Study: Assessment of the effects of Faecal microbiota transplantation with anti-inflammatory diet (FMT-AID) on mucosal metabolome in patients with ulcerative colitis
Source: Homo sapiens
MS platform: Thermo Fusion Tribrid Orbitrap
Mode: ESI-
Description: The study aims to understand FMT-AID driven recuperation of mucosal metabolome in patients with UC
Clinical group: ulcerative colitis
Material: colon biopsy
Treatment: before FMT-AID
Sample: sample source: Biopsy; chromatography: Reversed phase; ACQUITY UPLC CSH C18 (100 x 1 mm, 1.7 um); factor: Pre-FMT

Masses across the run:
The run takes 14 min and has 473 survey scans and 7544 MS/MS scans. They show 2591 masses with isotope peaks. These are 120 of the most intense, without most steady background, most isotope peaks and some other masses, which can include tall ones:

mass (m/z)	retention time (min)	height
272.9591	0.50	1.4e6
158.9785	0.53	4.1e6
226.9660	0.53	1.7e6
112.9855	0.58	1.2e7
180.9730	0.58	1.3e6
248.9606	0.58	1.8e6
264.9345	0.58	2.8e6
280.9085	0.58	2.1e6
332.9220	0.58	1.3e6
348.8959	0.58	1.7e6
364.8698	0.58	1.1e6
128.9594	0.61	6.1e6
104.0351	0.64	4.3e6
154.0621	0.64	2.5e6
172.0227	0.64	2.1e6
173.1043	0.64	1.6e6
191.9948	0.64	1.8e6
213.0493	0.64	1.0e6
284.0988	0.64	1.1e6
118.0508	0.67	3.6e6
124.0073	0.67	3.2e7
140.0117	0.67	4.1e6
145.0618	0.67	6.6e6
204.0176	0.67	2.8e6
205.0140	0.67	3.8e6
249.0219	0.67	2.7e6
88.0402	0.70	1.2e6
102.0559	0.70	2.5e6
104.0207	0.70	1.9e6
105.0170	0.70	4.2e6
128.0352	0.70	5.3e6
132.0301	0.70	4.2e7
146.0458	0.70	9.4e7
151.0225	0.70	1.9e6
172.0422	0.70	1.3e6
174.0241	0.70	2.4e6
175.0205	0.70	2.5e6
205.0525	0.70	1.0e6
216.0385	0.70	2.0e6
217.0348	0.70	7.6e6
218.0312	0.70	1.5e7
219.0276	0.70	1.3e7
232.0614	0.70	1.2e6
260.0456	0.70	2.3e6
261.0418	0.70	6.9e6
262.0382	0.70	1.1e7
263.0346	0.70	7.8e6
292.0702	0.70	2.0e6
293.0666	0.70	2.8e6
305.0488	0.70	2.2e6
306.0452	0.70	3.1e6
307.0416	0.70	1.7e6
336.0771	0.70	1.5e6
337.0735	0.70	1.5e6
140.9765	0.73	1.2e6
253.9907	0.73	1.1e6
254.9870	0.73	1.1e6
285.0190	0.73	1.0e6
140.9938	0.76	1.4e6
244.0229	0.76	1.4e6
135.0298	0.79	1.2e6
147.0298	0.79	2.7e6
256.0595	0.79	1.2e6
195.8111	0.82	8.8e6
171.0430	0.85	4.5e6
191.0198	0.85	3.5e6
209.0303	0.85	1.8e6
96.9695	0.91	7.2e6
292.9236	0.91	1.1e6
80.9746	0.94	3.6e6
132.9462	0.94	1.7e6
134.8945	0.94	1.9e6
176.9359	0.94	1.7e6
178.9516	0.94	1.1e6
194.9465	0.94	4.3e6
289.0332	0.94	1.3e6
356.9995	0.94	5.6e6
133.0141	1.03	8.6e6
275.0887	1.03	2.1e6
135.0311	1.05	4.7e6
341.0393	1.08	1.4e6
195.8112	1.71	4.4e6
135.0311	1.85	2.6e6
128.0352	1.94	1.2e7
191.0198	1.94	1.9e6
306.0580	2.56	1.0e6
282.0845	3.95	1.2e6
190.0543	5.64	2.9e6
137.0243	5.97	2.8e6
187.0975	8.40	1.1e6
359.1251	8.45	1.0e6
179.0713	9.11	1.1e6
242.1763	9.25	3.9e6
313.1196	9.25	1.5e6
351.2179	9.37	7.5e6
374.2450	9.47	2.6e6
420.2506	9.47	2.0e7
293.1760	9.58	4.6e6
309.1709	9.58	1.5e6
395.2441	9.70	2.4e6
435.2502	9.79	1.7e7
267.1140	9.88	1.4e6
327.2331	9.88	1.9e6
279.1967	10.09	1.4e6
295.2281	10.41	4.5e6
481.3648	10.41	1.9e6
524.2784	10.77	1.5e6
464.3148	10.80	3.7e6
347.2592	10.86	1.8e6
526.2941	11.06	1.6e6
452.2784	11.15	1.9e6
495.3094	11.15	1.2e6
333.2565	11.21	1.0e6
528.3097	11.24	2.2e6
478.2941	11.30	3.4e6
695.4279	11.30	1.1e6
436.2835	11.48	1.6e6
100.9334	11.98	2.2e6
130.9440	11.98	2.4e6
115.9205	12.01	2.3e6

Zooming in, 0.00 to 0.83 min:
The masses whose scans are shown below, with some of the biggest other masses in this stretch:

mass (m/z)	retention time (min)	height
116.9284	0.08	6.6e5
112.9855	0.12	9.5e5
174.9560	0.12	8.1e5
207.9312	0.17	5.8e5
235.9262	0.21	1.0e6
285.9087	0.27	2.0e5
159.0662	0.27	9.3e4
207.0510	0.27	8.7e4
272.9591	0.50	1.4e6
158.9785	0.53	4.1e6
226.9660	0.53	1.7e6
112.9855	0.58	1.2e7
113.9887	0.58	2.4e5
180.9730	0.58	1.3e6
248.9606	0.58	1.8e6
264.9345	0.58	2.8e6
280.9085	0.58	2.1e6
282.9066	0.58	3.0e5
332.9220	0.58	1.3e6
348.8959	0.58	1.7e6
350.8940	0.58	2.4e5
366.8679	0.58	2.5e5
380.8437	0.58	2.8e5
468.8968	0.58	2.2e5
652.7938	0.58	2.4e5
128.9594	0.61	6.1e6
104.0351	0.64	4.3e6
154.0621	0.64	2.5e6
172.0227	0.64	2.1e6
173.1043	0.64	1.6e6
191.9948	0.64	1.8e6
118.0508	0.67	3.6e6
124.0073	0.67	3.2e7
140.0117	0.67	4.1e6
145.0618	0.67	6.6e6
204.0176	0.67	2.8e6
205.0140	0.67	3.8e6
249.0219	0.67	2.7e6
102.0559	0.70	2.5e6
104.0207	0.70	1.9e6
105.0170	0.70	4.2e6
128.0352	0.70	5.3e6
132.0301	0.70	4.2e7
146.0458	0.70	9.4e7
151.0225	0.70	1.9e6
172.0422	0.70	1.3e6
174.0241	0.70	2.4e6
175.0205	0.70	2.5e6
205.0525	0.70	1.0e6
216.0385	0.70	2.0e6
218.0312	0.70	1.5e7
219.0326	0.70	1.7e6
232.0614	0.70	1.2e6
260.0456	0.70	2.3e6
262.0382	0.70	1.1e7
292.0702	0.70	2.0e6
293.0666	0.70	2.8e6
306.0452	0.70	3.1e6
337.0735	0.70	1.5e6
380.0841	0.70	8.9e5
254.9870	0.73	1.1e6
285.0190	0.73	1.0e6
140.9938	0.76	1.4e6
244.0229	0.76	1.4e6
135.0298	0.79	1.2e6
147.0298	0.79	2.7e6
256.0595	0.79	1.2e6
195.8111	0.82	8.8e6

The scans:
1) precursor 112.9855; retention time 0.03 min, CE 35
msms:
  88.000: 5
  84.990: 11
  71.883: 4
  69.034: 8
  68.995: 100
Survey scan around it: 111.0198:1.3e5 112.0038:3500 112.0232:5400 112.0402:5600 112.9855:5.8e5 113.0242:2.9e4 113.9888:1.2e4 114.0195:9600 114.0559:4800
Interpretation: [M-H]- of C2HF3O2, probably Trifluoroacetic acid, O=C(O)C(F)(F)F. (p = 0.81). Likely class: Carboxylic acids and derivatives.
Structure candidates for C2HF3O2 [M-H]-, most likely first:
- Trifluoroacetic acid, O=C(O)C(F)(F)F: 81%
- not listed: 19%
Fragment ions:
- 68.995 CF3- loss of CO2
- 84.990 CF3O- loss of CO

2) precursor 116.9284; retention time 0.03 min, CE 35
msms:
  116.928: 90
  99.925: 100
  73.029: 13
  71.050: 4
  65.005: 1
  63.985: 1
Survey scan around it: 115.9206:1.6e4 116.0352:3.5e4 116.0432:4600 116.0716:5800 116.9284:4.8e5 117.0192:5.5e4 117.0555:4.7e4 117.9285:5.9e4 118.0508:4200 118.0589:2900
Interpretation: Reads as inorganic or metal-containing ion. (p = 0.65)

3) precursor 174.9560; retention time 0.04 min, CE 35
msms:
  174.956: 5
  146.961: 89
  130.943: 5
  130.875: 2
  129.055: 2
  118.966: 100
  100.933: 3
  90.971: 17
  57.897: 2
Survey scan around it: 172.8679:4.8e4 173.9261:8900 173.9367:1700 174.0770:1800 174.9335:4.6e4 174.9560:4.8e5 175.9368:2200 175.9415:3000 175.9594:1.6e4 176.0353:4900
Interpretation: Likely calcium adduct ion: CaC3H3O6-. (p = 0.89)

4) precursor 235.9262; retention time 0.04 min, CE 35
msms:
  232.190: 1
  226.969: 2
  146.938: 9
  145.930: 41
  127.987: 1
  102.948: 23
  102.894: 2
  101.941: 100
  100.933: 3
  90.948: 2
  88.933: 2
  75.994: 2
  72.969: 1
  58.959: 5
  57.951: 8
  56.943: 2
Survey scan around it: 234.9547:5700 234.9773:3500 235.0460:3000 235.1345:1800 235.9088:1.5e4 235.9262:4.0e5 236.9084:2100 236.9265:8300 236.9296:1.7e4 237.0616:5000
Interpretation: Reads as inorganic or metal-containing ion. (p = 0.80)

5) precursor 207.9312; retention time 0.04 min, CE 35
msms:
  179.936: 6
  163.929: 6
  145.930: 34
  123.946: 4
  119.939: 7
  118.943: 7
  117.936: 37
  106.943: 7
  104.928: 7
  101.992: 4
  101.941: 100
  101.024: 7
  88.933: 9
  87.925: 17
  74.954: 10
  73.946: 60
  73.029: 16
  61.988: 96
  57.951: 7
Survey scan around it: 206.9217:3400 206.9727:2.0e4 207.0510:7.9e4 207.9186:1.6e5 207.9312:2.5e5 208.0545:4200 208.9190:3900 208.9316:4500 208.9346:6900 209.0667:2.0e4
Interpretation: Reads as inorganic or metal-containing ion. (p = 0.80)

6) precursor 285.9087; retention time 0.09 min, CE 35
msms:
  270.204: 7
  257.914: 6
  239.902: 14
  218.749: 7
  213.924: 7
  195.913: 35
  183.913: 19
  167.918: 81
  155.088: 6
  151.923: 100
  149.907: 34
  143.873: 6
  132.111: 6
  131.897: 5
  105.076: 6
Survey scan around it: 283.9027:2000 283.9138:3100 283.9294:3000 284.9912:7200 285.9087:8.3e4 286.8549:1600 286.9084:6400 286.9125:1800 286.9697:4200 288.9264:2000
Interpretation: Reads as inorganic or metal-containing ion. (p = 0.80)

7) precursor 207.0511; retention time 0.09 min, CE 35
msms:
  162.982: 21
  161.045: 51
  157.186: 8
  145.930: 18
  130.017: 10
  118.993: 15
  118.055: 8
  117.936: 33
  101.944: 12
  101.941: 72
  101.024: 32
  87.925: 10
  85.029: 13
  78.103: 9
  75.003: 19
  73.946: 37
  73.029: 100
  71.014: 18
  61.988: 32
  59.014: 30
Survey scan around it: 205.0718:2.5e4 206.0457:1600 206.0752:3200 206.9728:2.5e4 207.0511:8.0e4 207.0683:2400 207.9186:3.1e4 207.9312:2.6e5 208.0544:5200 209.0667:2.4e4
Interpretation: The ion is C7H11O7-. This scan alone may not settle the call. Some main peaks are unassigned, so the spectrum may be mixed.

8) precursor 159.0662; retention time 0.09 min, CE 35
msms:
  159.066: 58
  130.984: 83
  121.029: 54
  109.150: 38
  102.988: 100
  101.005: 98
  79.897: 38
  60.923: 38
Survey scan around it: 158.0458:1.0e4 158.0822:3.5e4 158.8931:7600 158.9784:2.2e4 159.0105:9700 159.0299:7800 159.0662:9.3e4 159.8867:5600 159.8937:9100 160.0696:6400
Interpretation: Tentative composition C7H11O4-. This scan alone may not settle the call. Some main peaks are unassigned, so the spectrum may be mixed.

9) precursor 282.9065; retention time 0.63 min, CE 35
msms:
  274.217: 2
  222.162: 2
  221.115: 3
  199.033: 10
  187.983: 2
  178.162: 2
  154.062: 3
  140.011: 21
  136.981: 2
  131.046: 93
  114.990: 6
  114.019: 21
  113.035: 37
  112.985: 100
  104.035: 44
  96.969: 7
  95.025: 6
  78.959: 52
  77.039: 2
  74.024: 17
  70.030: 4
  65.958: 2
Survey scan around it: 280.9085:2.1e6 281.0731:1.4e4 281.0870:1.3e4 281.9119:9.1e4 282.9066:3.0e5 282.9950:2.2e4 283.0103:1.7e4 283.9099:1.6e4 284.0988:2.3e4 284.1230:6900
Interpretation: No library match. No confident formula.

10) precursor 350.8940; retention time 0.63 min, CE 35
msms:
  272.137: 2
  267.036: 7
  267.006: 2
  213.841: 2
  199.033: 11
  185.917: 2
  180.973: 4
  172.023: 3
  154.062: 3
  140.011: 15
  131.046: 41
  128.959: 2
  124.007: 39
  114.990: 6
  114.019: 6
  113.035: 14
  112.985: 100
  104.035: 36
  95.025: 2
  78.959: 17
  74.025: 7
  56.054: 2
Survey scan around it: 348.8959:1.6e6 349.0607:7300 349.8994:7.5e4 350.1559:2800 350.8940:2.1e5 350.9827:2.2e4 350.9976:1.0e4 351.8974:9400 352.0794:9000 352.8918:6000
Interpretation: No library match. No confident formula.

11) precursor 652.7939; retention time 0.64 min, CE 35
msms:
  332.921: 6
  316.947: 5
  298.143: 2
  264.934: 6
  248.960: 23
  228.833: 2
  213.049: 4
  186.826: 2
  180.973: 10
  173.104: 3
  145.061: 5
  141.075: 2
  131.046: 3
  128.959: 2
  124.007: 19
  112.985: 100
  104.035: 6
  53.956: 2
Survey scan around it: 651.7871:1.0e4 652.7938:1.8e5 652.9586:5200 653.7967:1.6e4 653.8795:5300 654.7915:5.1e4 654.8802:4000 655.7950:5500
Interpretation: Reads as inorganic or metal-containing ion. (p = 0.80)

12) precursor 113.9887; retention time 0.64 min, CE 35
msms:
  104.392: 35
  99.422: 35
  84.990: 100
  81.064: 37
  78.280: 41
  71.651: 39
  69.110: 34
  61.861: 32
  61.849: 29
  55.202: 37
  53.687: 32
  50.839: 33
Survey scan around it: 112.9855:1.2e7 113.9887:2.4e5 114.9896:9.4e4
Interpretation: Tentative composition C2F3O2-. The selected precursor is its M+1 isotope peak.

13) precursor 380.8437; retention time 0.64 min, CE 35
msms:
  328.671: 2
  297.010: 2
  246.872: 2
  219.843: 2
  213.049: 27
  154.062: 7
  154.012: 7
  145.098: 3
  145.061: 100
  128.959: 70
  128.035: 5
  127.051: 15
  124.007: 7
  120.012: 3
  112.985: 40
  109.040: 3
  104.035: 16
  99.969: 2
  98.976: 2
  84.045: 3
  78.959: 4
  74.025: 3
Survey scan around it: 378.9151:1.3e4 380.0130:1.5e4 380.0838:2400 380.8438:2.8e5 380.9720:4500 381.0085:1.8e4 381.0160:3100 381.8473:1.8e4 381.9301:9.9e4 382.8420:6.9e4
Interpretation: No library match. No confident formula.

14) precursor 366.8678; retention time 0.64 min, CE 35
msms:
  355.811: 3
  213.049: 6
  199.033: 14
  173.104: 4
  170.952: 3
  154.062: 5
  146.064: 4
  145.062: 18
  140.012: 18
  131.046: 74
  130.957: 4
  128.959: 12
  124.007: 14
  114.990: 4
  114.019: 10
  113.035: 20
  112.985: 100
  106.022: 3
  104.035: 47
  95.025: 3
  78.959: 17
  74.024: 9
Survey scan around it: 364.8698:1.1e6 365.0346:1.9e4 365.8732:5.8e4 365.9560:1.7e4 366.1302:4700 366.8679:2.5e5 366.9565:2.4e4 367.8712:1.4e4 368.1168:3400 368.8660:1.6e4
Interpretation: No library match. No confident formula.

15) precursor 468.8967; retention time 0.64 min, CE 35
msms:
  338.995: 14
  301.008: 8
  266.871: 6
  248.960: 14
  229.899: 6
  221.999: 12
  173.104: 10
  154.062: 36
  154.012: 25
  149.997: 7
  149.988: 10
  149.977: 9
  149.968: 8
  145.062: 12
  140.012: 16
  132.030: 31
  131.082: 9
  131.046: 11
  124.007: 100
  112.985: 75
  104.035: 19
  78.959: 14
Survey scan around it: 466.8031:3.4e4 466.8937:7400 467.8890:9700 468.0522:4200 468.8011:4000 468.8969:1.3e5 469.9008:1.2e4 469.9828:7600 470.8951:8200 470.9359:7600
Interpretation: Likely salt cluster ion: C7H7O14Na5K-. (p = 0.60)

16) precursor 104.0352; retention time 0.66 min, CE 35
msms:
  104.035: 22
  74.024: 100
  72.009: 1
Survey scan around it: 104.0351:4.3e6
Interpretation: Best structure, with high confidence: SERINE, NC(CO)C(=O)O (C3H7NO3, [M-H]-). (p = 0.91). Likely class: Carboxylic acids and derivatives.
Structure candidates for C3H7NO3 [M-H]-, most likely first:
- SERINE, NC(CO)C(=O)O: 91%
- not listed: 9%
Fragment ions:
- 74.024 C2H4NO2- glycinate
- 104.035 precursor

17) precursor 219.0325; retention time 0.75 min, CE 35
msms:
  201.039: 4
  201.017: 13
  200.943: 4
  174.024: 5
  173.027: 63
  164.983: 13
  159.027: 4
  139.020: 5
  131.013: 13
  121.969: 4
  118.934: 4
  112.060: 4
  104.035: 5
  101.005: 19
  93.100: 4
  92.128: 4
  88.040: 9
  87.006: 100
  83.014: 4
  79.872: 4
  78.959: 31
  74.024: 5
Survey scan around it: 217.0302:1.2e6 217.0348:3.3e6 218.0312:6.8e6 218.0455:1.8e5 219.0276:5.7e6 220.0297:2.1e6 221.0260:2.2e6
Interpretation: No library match. No confident formula. Losses from the precursor: CH2O2 to 173.027. The spectrum may be mixed.

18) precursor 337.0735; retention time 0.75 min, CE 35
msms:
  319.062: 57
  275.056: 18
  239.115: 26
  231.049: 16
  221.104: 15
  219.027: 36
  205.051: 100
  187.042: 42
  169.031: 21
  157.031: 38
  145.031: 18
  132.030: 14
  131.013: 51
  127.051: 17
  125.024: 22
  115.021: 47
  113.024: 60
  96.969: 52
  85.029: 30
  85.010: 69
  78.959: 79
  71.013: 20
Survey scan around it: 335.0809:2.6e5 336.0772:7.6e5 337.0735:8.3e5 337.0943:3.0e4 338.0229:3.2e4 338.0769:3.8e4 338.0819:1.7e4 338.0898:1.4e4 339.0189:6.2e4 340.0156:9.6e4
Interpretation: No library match. No confident formula. Losses from the precursor: H2O to 319.062.

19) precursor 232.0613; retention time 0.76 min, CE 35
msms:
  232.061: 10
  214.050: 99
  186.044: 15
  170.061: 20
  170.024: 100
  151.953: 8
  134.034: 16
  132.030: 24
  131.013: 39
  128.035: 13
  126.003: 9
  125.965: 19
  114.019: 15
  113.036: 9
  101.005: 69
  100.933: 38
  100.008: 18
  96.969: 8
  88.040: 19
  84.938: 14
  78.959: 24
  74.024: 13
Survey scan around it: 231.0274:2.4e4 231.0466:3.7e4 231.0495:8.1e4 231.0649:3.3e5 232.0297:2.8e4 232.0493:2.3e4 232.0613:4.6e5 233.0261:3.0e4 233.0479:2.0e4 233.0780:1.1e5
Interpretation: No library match. No confident formula. Losses from the precursor: H2O to 214.050.

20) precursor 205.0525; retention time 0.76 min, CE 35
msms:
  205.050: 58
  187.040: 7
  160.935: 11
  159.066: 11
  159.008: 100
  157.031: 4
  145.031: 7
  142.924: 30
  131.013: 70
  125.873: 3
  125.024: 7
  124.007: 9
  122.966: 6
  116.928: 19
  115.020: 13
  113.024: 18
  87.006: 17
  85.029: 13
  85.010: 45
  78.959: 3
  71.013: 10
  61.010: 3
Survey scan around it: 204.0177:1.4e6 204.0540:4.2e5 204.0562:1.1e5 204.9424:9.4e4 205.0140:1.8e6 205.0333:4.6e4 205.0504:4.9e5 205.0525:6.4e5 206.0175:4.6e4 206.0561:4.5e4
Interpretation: Tentative composition C11H9O4-. (p = 0.83) The spectrum may be mixed.
Fragment ions:
- 71.013 C3H3O2-
- 85.029 C4H5O2-
- 113.024 C5H5O3- loss of C6H4O
- 125.024 C6H5O3- loss of C5H4O
- 187.040 C11H7O3- loss of H2O
- 205.050 precursor

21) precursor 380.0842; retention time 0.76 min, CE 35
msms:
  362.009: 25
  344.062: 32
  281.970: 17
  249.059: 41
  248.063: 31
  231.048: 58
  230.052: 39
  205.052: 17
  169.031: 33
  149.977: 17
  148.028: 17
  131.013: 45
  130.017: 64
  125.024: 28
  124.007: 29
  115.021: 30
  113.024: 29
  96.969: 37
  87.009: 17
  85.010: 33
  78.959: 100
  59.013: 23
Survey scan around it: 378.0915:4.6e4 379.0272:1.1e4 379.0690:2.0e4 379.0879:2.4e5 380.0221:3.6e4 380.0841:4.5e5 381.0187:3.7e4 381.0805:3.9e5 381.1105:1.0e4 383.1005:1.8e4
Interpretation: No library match. Candidate ion formulas, none certain: C16H19N3O4PS-, score 0.17. Losses from the precursor: 2 H2O to 344.062.

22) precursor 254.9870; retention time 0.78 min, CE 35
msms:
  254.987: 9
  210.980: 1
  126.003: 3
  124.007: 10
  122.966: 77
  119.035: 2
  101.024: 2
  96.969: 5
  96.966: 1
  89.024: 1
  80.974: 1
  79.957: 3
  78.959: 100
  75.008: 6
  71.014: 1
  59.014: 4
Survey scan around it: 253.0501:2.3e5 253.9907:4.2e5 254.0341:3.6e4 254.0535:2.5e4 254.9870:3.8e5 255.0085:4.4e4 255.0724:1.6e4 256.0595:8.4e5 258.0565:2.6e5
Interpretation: Reads as inorganic or metal-containing ion. (p = 0.80)

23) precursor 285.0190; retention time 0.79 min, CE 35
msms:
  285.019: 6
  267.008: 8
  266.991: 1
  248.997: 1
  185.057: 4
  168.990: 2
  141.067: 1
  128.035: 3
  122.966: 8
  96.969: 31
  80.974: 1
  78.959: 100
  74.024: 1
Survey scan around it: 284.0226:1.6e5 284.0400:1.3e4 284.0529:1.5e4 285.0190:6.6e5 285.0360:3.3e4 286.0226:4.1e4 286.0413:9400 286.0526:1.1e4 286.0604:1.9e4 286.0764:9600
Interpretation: Reads as inorganic or metal-containing ion. (p = 0.80)

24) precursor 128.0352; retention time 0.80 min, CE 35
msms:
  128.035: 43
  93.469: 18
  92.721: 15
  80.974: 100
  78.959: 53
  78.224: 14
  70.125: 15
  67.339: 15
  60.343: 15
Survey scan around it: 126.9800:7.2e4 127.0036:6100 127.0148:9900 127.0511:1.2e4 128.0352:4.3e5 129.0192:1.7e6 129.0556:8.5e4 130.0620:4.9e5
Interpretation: Tentative composition C5H6NO3-. Another ion of the same compound would help confirm this. Some main peaks are unassigned, so the spectrum may be mixed.

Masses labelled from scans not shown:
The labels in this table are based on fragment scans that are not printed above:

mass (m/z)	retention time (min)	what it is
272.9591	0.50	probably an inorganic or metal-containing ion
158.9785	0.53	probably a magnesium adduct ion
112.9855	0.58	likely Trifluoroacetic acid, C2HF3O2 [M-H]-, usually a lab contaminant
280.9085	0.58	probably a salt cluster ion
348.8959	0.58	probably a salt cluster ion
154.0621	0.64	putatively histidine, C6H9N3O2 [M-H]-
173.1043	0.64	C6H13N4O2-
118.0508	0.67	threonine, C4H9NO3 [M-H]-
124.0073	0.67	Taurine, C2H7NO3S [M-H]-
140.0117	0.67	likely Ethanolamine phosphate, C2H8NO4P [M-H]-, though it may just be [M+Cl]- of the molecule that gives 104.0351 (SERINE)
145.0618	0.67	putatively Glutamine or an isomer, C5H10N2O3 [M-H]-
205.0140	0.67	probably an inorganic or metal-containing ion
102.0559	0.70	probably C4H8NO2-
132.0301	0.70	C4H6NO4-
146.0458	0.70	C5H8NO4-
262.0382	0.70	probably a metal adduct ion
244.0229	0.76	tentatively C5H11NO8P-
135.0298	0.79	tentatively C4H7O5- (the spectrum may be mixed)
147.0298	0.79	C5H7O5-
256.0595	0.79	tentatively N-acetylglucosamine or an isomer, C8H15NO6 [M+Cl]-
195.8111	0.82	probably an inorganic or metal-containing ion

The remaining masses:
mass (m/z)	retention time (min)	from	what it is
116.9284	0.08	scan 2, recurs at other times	probably an inorganic or metal-containing ion (perhaps background, or a peak's tail)
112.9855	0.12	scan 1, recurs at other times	likely Trifluoroacetic acid, C2HF3O2 [M-H]-, usually a lab contaminant (perhaps background, or a peak's tail)
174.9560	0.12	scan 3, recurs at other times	probably a calcium adduct ion (perhaps background, or a peak's tail)
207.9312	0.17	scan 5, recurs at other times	probably an inorganic or metal-containing ion (perhaps background, or a peak's tail)
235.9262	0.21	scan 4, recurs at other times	probably an inorganic or metal-containing ion (perhaps background, or a peak's tail)
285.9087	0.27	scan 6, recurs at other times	probably an inorganic or metal-containing ion (perhaps background, or a peak's tail)
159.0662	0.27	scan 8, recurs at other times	tentatively C7H11O4- (the spectrum may be mixed) (perhaps background, or a peak's tail)
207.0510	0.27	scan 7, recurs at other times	probably C7H11O7- (the spectrum may be mixed) (perhaps background, or a peak's tail)
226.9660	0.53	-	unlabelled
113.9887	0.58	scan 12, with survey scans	probably an isotope peak of 112.9855
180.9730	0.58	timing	probably [M-H+HCOONa]- of the molecule that gives 112.9855 (likely Trifluoroacetic acid), usually a lab contaminant
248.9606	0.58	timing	probably [2M+Na-2H]- of the molecule that gives 112.9855 (likely Trifluoroacetic acid), usually a lab contaminant
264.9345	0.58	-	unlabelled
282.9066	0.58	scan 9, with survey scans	probably an isotope peak of 280.9085
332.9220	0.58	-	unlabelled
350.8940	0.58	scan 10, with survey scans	probably an isotope peak of 348.8959
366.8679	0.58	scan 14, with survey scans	probably an isotope peak of 364.8698
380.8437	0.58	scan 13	unlabelled
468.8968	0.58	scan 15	probably a salt cluster ion
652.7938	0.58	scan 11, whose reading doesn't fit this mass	unlabelled
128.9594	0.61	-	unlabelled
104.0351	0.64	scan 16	SERINE, C3H7NO3 [M-H]-
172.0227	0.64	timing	probably [M-H+HCOONa]- of the molecule that gives 104.0351 (SERINE)
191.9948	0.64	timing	probably [M-H+HCOONa]- of the molecule that gives 124.0073 (Taurine)
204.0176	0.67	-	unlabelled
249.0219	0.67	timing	probably [2M-H]- of the molecule that gives 124.0073 (Taurine)
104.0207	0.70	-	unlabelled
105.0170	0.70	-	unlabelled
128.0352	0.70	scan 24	tentatively C5H6NO3- (the spectrum may be mixed)
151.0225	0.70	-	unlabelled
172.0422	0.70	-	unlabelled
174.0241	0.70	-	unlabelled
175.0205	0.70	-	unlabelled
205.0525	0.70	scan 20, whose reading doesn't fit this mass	unlabelled
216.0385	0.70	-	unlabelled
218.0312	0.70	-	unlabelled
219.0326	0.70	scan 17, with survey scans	probably an isotope peak of 217.0348
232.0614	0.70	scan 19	unlabelled
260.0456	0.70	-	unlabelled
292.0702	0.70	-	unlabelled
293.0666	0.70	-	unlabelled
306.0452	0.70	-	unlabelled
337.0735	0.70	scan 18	unlabelled
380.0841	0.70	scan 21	unlabelled
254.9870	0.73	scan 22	probably an inorganic or metal-containing ion
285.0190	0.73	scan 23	probably an inorganic or metal-containing ion
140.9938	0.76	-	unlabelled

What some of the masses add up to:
- At 0.58 min, 3 masses probably come from one molecule, likely Trifluoroacetic acid (C2HF3O2), usually a lab contaminant: 112.9855 [M-H]-, 180.9730 [M-H+HCOONa]- and 248.9606 [2M+Na-2H]-.
- At 0.64 min, 2 masses probably come from one molecule, SERINE (C3H7NO3): 104.0351 [M-H]- and 172.0227 [M-H+HCOONa]-.
- At 0.67 min, 3 masses probably come from one molecule, Taurine (C2H7NO3S): 124.0073 [M-H]-, 191.9948 [M-H+HCOONa]- and 249.0219 [2M-H]-.